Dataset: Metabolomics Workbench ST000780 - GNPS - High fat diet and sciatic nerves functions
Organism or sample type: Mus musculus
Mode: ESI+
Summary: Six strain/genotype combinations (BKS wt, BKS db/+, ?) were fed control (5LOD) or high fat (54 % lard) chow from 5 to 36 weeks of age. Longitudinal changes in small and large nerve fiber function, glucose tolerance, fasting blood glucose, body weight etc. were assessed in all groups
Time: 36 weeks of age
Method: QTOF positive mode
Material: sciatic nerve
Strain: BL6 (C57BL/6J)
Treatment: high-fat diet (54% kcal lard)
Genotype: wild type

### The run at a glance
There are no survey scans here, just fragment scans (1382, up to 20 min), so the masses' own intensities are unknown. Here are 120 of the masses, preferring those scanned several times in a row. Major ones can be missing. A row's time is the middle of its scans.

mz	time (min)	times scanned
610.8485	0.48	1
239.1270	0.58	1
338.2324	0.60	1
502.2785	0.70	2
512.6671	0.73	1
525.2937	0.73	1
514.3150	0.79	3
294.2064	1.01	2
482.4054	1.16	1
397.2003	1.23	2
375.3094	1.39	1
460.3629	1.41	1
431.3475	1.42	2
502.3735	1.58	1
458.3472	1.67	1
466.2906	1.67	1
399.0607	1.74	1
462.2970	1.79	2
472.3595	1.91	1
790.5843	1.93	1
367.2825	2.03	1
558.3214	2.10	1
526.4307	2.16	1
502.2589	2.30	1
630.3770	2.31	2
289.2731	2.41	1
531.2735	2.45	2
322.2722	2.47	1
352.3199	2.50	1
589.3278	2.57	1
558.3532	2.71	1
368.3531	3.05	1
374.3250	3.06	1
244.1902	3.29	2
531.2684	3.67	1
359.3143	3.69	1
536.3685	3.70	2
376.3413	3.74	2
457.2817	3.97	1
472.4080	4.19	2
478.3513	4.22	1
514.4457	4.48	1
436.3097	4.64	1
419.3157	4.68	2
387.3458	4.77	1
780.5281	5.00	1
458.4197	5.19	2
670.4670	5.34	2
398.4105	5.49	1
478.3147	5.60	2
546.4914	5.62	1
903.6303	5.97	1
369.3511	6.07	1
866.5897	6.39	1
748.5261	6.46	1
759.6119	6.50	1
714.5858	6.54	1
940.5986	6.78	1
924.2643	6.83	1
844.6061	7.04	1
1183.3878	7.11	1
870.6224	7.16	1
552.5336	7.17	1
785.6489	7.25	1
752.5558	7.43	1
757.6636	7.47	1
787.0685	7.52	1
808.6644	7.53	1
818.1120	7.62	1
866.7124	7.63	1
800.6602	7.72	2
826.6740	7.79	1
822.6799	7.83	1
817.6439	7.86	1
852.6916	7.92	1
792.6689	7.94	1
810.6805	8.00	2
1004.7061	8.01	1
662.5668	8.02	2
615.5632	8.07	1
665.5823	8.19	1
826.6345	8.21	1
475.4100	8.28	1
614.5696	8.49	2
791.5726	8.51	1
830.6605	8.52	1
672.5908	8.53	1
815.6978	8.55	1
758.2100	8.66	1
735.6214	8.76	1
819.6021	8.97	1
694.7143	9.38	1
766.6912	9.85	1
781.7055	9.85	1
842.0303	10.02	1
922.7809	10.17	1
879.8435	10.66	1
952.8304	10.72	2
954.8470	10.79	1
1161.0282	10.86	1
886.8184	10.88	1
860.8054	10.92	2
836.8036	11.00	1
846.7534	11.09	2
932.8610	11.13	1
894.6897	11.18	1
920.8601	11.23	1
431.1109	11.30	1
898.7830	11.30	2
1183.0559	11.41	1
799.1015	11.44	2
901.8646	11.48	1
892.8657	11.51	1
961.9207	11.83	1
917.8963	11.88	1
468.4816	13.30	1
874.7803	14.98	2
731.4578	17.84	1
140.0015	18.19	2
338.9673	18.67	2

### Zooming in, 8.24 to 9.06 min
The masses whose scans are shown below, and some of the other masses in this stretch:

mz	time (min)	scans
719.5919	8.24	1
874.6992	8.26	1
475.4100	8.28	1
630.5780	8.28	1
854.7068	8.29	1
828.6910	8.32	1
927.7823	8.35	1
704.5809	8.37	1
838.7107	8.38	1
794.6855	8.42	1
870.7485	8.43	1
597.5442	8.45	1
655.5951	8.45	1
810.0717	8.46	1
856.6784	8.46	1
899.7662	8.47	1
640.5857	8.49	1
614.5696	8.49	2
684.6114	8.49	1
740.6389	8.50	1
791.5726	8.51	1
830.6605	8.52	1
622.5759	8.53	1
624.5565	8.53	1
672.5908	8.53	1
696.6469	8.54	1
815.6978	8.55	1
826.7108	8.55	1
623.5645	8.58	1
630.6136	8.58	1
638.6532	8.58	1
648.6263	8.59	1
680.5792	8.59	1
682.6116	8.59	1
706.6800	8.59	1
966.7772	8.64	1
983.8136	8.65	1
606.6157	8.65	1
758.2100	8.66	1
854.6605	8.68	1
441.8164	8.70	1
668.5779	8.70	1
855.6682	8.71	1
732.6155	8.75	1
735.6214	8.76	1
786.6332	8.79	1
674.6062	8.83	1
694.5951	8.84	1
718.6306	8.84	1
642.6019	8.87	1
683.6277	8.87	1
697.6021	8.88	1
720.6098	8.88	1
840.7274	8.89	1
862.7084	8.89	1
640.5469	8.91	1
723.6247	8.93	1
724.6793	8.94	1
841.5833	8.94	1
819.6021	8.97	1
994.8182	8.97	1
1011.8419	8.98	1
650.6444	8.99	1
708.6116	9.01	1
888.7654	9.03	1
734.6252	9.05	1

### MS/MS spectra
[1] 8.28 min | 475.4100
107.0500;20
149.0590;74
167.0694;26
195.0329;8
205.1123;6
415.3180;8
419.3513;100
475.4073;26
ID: Tentatively octadecyl 3-(3-tert-butyl-4-hydroxyphenyl)propanoate, CCCCCCCCCCCCCCCCCCOC(=O)CCc1ccc(O)c(C(C)(C)C)c1 or a related isomer (C31H54O3, [M+H]+). Confidence 0.57. Class: Fatty Acyls.
Annotated peaks:
419.3513 C27H47O3+ (loss of C4H8)
149.0590 C9H9O2+
107.0500 C7H7O+

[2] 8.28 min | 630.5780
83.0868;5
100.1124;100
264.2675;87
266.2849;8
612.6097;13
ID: By mass alone: 100.1124 C6H14N+. Candidate ion formulas, none certain: C41H76NO3+ 0.28.

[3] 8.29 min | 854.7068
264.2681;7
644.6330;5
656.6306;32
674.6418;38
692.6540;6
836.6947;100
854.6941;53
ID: A weak lead: HexCer 44:2;O3, C50H95NO9, [M+H]+. Confidence 0.51.
Annotated peaks:
836.6947 C50H94NO8+ (loss of H2O)
692.6540 C44H86NO4+
674.6418 C44H84NO3+
644.6330 C43H82NO2+
264.2681 C18H34N+

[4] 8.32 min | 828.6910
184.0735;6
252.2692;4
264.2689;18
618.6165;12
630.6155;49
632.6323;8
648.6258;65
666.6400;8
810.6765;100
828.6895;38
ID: Tentative composition C48H94NO9+. A better scan would help confirm this.

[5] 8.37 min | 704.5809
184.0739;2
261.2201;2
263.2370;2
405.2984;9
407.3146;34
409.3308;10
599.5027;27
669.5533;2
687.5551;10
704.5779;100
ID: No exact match. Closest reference: DG 36:4 ([M+NH4]+ 634.5405), shifted by +70.0419 (+C4H6O). That gives C43H74O6 ([M+NH4]+). The formula is firmer than the structure.
Annotated peaks:
704.5779 precursor
687.5551 C43H75O6+ (loss of NH3)
599.5027 C39H67O4+
409.3308 C25H45O4+
407.3146 C25H43O4+
405.2984 C25H41O4+
263.2370 C18H31O+

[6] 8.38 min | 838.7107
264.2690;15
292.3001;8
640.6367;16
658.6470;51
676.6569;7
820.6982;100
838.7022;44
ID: The ion is C50H96NO8+.

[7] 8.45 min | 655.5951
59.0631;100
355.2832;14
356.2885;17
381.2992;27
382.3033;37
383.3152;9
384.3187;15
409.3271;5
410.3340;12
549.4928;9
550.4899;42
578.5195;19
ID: The ion is C42H80NaO3+. Another ion of the same compound would help confirm this.

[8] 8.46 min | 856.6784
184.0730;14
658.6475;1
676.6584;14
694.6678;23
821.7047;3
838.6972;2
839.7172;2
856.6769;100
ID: Tentative composition C49H95NO8P+. Confidence 0.73.
Annotated peaks:
856.6769 precursor
676.6584 C44H86NO3+
658.6475 C44H84NO2+
184.0730 C5H15NO4P+

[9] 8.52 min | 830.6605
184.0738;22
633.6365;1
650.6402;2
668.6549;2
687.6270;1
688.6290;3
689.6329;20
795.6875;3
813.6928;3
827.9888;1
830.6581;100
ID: Fragments are those of a phosphatidylcholine. Mass fits PC 39:1, C47H92NO8P, as [M+H]+.
Annotated peaks:
830.6581 precursor
687.6270 C45H83O4+
668.6549 C42H86NO4+
633.6365 C46H81+
184.0738 C5H15NO4P+

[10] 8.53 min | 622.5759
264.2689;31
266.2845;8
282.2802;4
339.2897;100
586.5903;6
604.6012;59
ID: The ion is C39H76NO4+. Confidence 0.98. Class: Glycerolipids.
Annotated peaks:
339.2897 C21H39O3+
282.2802 C18H36NO+
266.2845 C18H36N+
264.2689 C18H34N+

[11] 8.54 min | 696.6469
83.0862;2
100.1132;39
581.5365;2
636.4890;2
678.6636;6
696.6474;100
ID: The ion is C43H86NO5+. A better scan would help confirm this. Confidence 0.90.
Candidates for C43H85NO5 [M+H]+, with the chance of each:
CC(C)CCC(COC(=O)CCCCCCCC(CCCCCCCC(=O)OCC(CCC(C)C)C(C)C)OCCCCN(C)C)C(C)C: 0.12
something else: 0.88
Annotated peaks:
696.6474 precursor
100.1132 C6H14N+
83.0862 C6H11+

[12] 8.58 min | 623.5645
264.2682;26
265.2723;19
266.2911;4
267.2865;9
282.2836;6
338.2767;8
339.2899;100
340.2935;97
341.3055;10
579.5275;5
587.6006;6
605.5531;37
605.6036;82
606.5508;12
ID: Tentative composition C39H75O5+.

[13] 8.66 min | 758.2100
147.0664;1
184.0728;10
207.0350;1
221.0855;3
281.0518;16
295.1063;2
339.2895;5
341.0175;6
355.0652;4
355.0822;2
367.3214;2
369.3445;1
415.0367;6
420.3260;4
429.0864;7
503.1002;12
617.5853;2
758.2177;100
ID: Reads as siloxane background ion. Confidence 0.95.

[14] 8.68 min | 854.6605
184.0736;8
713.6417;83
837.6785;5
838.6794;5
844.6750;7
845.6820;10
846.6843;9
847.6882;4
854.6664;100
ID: The ion is C49H93NO8P+. Confidence 0.91. Class: Glycerophospholipids.
Annotated peaks:
854.6664 precursor
713.6417 C47H85O4+
184.0736 C5H15NO4P+

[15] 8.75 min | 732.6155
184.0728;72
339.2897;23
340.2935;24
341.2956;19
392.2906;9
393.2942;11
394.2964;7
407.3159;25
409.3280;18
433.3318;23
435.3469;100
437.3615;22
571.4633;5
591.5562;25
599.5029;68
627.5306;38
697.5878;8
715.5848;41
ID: Precursor ion composition C45H82NO6+; no structure assigned.
Annotated peaks:
715.5848 C45H79O6+ (loss of NH3)
599.5029 C39H67O4+
437.3615 C27H49O4+
435.3469 C27H47O4+
433.3318 C27H45O4+
407.3159 C25H43O4+
394.2964 C23H40NO4+
339.2897 C21H39O3+

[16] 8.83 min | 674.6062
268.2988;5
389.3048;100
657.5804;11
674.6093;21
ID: C43H80NO4+; most likely C43H76O4 as [M+NH4]+. No structure assigned. Confidence 0.98. Class: Glycerolipids.
Annotated peaks:
674.6093 precursor
657.5804 C43H77O4+ (loss of NH3)
389.3048 C25H41O3+
268.2988 C18H38N+

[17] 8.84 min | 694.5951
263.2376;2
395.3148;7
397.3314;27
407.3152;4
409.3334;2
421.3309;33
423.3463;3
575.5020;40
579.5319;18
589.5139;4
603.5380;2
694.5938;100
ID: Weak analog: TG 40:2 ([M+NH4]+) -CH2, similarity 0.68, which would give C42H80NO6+.

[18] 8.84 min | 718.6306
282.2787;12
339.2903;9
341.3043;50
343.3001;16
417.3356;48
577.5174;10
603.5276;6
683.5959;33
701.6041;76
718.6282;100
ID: diacylglycerol; DG 18:0_24:4; C45H80O5; [M+NH4]+.
Annotated peaks:
718.6282 precursor
683.5959 C45H79O4+ (loss of H2O + NH3)
577.5174 C37H69O4+
417.3356 C27H45O3+
343.3001 C24H39O+
341.3043 C21H41O3+
339.2903 C21H39O3+
282.2787 C18H36NO+

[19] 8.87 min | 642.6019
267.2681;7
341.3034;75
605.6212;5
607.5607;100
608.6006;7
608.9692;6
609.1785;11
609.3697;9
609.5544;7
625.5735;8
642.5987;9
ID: The ion is C39H80NO5+. Another ion of the same compound would help confirm this.

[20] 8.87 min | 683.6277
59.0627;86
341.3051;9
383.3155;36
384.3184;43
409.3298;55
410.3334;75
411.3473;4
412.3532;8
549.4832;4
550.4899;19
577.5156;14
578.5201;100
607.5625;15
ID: Tentative composition C41H83N2O5+. Another ion of the same compound would help confirm this. Some main peaks are unassigned, so the spectrum may be mixed.

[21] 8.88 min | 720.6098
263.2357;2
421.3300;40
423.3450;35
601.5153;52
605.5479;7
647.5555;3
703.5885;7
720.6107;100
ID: Precursor loses NH3 to 703.5885. Candidate ion formulas, none certain: C42H83NNaO6+ 0.09.

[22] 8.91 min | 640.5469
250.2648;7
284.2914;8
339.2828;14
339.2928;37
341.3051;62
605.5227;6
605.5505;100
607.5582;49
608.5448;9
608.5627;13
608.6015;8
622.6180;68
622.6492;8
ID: Reads as inorganic or metal-containing ion. Confidence 0.80.

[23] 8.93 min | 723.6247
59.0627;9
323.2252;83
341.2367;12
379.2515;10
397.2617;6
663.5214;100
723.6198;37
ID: Tentative composition C43H83N2O6+. Another ion of the same compound would help confirm this.

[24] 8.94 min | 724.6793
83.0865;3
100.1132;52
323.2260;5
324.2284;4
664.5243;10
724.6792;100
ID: By mass alone: 100.1132 C6H14N+, 83.0865 C6H11+. Candidate ion formulas, none certain: C45H90NO5+ 0.54.

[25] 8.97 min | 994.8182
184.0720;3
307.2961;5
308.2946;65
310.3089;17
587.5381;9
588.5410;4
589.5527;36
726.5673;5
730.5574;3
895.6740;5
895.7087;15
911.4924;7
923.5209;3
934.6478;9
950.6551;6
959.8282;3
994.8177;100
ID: Tentative composition C59H113NO8P+. Another ion of the same compound would help confirm this. Confidence 0.74.
Annotated peaks:
994.8177 precursor
895.7087 C52H98NO8P+•
587.5381 C39H71O3+
308.2946 C20H38NO+

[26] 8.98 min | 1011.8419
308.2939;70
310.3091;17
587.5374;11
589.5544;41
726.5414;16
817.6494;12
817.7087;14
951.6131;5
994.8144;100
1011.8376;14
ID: C59H116N2O8P+; most likely C59H112NO8P as [M+NH4]+. No structure assigned. Confidence 0.75.
Candidates for C59H112NO8P [M+NH4]+, with the chance of each:
CCCCCC=CCC=CCCCCCCCC(=O)OC(COCCCCCCCCCCCCCCCCCC)COP(=O)(O)OCCNC(=O)CCCCCCCC=CCCCCCCCC: 0.27
something else: 0.73
Annotated peaks:
1011.8376 precursor
726.5414 C41H77NO7P+
310.3091 C20H40NO+
308.2939 C20H38NO+

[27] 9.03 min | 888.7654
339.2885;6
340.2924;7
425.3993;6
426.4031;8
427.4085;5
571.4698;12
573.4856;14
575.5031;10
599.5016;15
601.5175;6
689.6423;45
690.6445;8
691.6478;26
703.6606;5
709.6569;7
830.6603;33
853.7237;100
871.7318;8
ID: The ion is C55H102NO7+.

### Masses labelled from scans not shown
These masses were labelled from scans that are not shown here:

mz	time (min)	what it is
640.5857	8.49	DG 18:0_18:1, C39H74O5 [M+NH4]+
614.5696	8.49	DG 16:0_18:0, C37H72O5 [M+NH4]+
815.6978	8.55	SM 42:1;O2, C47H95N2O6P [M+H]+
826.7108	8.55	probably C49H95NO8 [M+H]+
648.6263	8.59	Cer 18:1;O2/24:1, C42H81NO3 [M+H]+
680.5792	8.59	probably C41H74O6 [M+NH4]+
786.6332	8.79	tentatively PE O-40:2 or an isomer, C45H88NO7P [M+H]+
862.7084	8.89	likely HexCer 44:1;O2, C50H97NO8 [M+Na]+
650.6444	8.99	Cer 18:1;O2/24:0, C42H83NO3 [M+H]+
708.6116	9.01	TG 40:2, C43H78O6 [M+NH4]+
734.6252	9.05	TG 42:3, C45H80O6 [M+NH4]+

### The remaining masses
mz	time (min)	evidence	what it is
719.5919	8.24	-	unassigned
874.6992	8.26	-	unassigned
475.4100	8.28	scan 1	tentatively octadecyl 3-(3-tert-butyl-4-hydroxyphenyl)propanoate or an isomer, C31H54O3 [M+H]+, usually a lab contaminant
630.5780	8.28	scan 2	unassigned
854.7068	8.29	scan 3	tentatively HexCer 44:2;O3, C50H95NO9 [M+H]+
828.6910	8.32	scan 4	tentatively C48H94NO9+
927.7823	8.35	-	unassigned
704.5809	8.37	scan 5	probably C43H74O6 [M+NH4]+
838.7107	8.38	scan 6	probably C50H96NO8+
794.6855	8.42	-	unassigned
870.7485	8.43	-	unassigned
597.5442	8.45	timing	probably [M+H]+ of the molecule that gives 614.5696 (DG 16:0_18:0)
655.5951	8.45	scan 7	probably C42H80NaO3+
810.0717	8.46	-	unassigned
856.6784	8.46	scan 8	tentatively C49H95NO8P+
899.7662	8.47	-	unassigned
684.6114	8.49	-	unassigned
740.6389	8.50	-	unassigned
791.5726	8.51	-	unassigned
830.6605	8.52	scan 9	PC 39:1, C47H92NO8P [M+H]+
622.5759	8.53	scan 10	C39H76NO4+
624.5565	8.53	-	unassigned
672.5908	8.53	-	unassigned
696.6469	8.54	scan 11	probably C43H86NO5+
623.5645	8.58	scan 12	tentatively C39H75O5+
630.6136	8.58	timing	probably [M+H-H2O]+ of the molecule that gives 648.6263 (Cer 18:1;O2/24:1)
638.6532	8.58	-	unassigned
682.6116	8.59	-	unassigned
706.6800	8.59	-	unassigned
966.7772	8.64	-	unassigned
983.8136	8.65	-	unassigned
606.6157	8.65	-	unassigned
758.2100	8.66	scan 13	probably a siloxane background ion
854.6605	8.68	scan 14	C49H93NO8P+
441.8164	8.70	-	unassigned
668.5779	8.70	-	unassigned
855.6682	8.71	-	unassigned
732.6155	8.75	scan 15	C45H82NO6+
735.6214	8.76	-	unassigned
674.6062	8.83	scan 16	probably C43H76O4 [M+NH4]+
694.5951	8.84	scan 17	unassigned
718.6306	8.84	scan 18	DG 18:0_24:4, C45H80O5 [M+NH4]+
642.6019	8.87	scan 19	probably C39H80NO5+
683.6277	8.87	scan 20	tentatively C41H83N2O5+ (the spectrum may be mixed)
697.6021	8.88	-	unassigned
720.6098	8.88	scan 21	unassigned
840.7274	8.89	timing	probably [M+H]+ of the molecule that gives 862.7084 (likely HexCer 44:1;O2)
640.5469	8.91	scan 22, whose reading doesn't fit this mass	unassigned
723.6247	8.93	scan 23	tentatively C43H83N2O6+
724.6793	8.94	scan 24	unassigned
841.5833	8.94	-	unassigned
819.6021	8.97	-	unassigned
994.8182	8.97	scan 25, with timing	probably [M+H]+ of the molecule that gives 1011.8419 (C59H112NO8P)
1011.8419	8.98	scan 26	probably C59H112NO8P [M+NH4]+
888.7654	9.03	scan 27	probably C55H102NO7+

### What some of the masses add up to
- At 8.49 min, 2 masses probably come from one molecule, DG 16:0_18:0 (C37H72O5): 614.5696 [M+NH4]+ and 597.5442 [M+H]+.
- At 8.59 min, 2 masses probably come from one molecule, Cer 18:1;O2/24:1 (C42H81NO3): 648.6263 [M+H]+ and 630.6136 [M+H-H2O]+.
- At 8.89 min, 2 masses probably come from one molecule, likely HexCer 44:1;O2 (C50H97NO8): 862.7084 [M+Na]+ and 840.7274 [M+H]+.
- At 8.98 min, 2 masses probably come from one molecule, C59H112NO8P: 1011.8419 [M+NH4]+ and 994.8182 [M+H]+.